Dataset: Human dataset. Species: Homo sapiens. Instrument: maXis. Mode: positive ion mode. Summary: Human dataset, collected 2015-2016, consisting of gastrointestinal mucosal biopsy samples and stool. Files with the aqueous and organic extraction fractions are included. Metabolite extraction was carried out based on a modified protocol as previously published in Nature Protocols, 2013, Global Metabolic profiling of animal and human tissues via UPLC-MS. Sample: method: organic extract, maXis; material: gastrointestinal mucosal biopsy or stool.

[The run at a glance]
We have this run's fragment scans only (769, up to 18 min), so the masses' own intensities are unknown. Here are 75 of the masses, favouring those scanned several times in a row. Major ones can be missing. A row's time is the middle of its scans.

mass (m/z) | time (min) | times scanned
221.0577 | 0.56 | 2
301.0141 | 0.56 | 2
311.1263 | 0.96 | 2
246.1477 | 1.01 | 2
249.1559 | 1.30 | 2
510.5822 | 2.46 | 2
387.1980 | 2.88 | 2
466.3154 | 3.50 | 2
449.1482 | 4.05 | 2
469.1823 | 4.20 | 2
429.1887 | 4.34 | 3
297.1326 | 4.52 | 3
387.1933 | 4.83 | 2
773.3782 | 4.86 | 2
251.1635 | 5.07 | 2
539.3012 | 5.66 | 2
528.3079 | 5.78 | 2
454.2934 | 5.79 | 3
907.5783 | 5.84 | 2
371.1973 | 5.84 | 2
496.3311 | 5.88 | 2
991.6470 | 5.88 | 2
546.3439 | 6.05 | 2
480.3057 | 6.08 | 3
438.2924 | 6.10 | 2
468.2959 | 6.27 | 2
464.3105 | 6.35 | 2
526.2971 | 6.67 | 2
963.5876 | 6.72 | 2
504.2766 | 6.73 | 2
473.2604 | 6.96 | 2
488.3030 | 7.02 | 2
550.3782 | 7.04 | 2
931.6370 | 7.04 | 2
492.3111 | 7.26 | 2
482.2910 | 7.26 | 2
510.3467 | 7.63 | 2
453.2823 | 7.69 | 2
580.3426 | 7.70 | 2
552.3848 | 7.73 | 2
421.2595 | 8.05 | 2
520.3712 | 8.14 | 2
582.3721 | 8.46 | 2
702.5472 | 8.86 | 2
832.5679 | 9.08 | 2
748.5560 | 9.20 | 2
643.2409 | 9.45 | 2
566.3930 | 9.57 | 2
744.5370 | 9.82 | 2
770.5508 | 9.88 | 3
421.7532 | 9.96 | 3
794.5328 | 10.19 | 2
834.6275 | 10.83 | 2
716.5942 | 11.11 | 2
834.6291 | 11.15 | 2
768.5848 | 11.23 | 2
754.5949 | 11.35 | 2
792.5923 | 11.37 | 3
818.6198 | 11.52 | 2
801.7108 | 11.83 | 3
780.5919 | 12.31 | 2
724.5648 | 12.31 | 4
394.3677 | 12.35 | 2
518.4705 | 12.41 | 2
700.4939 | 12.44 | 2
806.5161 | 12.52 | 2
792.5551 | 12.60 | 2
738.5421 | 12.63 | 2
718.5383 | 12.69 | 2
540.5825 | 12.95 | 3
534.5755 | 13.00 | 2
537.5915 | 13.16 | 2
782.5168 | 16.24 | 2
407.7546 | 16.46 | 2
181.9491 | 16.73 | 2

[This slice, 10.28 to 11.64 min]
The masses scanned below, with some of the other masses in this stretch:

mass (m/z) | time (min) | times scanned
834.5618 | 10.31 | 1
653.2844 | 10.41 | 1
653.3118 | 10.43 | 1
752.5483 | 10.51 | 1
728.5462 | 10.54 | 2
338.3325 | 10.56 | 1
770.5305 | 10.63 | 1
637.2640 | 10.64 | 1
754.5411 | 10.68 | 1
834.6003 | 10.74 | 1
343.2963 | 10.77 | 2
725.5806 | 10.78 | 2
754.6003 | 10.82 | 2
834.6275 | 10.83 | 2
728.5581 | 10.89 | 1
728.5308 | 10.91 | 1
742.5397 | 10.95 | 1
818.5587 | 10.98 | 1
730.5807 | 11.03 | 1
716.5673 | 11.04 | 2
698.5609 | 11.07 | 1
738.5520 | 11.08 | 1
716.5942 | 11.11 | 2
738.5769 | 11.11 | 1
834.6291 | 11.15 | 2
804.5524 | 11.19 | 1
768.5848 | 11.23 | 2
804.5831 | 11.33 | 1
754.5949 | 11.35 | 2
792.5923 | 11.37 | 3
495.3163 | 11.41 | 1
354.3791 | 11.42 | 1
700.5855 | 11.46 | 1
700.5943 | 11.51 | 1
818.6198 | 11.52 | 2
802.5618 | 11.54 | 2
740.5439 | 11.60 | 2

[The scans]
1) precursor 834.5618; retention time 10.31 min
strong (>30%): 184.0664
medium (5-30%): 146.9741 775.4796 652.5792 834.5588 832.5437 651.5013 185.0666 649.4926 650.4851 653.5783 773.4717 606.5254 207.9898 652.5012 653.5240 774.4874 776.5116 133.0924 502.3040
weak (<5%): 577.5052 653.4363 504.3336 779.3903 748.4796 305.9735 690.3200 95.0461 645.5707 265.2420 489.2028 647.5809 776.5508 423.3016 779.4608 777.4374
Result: Ion formula probably C45H82NNaO9P+.

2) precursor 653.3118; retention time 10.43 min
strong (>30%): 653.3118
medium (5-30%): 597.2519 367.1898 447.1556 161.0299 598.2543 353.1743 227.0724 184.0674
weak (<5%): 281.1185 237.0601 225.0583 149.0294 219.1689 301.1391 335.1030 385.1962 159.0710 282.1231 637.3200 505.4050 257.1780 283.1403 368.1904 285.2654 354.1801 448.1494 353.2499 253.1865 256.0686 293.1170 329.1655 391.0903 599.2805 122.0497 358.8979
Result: Neutral losses: 3 H2O to 599.2805, C4H8 to 597.2519.

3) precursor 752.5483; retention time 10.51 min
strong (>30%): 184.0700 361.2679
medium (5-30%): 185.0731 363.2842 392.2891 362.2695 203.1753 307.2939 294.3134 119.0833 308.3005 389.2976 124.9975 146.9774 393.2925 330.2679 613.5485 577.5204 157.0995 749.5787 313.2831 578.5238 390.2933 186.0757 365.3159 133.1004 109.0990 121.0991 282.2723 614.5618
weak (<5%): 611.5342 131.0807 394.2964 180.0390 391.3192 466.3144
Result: Ion formula probably C41H80NNaO7P+. This ion alone may not settle the call.
Fragment ions:
  614.5618 C37H77NO3P+
  613.5485 C39H74NaO3+
  611.5342 C39H72NaO3+
  363.2842 C21H40NaO3+
  361.2679 C21H38NaO3+
  307.2939 C19H40NaO+
  294.3134 C20H40N+
  180.0390 C3H12NNaO4P+
  133.1004 C10H13+

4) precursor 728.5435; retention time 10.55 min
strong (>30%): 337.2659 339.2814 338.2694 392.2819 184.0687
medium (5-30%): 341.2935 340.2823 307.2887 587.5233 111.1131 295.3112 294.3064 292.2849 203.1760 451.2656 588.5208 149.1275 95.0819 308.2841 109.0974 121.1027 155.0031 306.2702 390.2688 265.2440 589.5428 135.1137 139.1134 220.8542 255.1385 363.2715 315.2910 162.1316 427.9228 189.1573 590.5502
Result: Neutral losses: C2H8NO4P to 587.5233. Small ions: 149.1275 C6H17N2O2+.

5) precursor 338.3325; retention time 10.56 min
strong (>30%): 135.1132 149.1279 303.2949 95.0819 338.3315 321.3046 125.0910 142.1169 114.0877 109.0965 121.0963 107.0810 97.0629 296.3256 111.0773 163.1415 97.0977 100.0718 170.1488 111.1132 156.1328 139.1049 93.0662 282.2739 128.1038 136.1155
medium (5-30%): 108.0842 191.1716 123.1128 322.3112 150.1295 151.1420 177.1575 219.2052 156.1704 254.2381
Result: Neutral losses: NH3 to 321.3046, H2O + NH3 to 303.2949. Small ions: 121.0963 C4H13N2O2+.

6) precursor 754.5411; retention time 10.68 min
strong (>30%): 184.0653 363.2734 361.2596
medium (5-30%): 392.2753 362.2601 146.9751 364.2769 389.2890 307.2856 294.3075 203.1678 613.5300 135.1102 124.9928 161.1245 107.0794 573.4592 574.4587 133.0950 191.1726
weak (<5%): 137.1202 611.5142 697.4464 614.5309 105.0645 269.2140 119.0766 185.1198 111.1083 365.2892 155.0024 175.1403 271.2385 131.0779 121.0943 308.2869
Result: Ion formula probably C42H77NO8P+. A better scan would help confirm this.
Fragment ions:
  613.5300 C37H74O4P+
  611.5142 C37H72O4P+

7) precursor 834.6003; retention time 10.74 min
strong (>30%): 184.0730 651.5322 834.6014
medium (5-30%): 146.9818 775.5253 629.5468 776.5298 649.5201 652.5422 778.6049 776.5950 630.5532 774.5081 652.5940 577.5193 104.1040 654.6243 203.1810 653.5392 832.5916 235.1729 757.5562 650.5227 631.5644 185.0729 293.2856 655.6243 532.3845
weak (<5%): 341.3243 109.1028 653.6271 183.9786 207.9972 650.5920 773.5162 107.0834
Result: Likely formula C48H84NO8P ([M+H]+, ion C48H85NO8P+). A better scan would help confirm this.
Fragment ions:
  834.6014 precursor
  778.6049 C46H85NO6P+ (C2O2 lost)
  775.5253 C45H76O8P+ (C3H9N lost)
  631.5644 C41H75O4+
  630.5532 C37H77NO4P+
  629.5468 C41H73O4+
  577.5193 C37H69O4+
  293.2856 C20H37O+
  184.0730 C5H15NO4P+

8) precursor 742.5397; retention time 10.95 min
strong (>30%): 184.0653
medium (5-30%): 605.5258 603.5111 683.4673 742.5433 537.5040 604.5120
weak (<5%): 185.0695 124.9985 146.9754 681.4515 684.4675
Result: Ion formula probably C41H77NO8P+. A better scan would help confirm this.
Fragment ions:
  742.5433 precursor
  683.4673 C38H68O8P+ (C3H9N lost)
  605.5258 C35H74O5P+
  603.5111 C35H72O5P+
  537.5040 C38H65O+
  124.9985 C2H6O4P+

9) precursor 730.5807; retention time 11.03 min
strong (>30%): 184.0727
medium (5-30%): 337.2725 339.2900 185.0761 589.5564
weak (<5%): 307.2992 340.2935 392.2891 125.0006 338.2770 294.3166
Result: The ion is C41H81NO7P+. Likely class: Glycerophospholipids.
Fragment ions:
  589.5564 C39H73O3+
  392.2891 C20H43NO4P+
  339.2900 C21H39O3+
  337.2725 C21H37O3+
  307.2992 C21H39O+
  184.0727 C5H15NO4P+
  125.0006 C2H6O4P+

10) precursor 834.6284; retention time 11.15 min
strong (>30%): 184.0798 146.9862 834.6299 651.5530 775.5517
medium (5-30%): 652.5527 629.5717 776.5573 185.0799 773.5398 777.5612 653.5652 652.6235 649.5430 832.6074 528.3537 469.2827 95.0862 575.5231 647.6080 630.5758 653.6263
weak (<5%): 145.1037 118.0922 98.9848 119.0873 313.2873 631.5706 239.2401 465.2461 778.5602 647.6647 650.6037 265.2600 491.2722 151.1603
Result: Neutral losses: C3H9N to 775.5517. Small ions: 95.0862 C7H11+.

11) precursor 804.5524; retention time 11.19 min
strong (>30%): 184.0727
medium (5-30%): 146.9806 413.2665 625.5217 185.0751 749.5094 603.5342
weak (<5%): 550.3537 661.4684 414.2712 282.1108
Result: Likely the lipid PC 38:7 (C46H78NO8P, [M+H]+). A better scan would help confirm this.
Fragment ions:
  749.5094 C43H74O8P+ (C3H5N lost)
  625.5217 C41H69O4+
  603.5342 C39H71O4+
  184.0727 C5H15NO4P+

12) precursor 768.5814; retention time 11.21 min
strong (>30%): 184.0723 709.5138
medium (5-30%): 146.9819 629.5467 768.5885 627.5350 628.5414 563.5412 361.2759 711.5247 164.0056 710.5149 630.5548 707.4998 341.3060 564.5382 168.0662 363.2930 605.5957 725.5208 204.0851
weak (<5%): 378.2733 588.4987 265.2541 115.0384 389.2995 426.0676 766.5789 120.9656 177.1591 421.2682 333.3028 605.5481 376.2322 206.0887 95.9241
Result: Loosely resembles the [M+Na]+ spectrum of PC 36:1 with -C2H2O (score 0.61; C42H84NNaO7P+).

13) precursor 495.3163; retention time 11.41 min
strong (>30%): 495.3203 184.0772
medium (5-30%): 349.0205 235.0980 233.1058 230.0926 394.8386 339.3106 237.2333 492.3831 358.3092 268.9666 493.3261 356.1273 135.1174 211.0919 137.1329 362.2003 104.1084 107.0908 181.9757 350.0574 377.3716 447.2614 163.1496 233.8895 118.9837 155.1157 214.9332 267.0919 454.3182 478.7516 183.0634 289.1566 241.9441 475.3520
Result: Small ions: 137.1329 C10H17+, 135.1174 C10H15+.

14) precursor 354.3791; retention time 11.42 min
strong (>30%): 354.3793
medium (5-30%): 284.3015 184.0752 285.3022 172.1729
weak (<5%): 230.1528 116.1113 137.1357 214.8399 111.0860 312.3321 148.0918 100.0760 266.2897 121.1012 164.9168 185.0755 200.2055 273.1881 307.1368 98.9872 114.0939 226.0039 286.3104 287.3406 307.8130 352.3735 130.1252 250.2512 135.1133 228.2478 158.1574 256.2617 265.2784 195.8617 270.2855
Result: Neutral losses: C3H6 to 312.3321. Small ions: 121.1012 C9H13+.

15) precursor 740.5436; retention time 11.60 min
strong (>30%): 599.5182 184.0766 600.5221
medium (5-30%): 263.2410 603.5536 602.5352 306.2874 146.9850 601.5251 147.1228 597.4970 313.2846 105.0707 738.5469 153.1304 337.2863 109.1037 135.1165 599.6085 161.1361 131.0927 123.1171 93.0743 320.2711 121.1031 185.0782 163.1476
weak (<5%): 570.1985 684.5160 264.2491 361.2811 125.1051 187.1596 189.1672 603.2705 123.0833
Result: Small ions: 163.1476 C12H19+, 147.1228 C5H15N4O+, 135.1165 C10H15+, 123.1171 C9H15+, 105.0707 C8H9+.

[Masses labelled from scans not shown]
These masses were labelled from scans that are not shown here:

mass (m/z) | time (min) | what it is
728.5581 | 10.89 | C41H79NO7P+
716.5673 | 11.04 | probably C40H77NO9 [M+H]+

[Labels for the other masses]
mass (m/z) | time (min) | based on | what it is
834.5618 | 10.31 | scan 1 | tentatively C45H82NNaO9P+
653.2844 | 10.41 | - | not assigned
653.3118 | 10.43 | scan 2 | not assigned
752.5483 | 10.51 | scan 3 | tentatively C41H80NNaO7P+
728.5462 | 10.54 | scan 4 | not assigned
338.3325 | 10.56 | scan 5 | not assigned
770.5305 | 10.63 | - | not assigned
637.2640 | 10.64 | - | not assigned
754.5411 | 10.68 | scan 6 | tentatively C42H77NO8P+
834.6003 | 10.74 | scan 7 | probably C48H84NO8P [M+H]+
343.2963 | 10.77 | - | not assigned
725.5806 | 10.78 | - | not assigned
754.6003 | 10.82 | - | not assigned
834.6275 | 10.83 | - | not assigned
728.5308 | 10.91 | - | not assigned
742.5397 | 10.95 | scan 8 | tentatively C41H77NO8P+
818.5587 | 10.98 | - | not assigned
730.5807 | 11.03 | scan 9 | C41H81NO7P+
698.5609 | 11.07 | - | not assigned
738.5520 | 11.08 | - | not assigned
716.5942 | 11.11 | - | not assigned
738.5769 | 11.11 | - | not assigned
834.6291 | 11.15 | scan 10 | not assigned
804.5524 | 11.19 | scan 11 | likely PC 38:7, C46H78NO8P [M+H]+
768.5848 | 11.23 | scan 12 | not assigned
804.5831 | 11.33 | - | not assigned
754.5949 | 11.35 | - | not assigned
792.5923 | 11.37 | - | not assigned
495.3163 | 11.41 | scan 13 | not assigned
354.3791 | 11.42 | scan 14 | not assigned
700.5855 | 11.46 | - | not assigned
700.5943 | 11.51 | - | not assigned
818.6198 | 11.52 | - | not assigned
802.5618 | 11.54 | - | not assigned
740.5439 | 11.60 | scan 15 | not assigned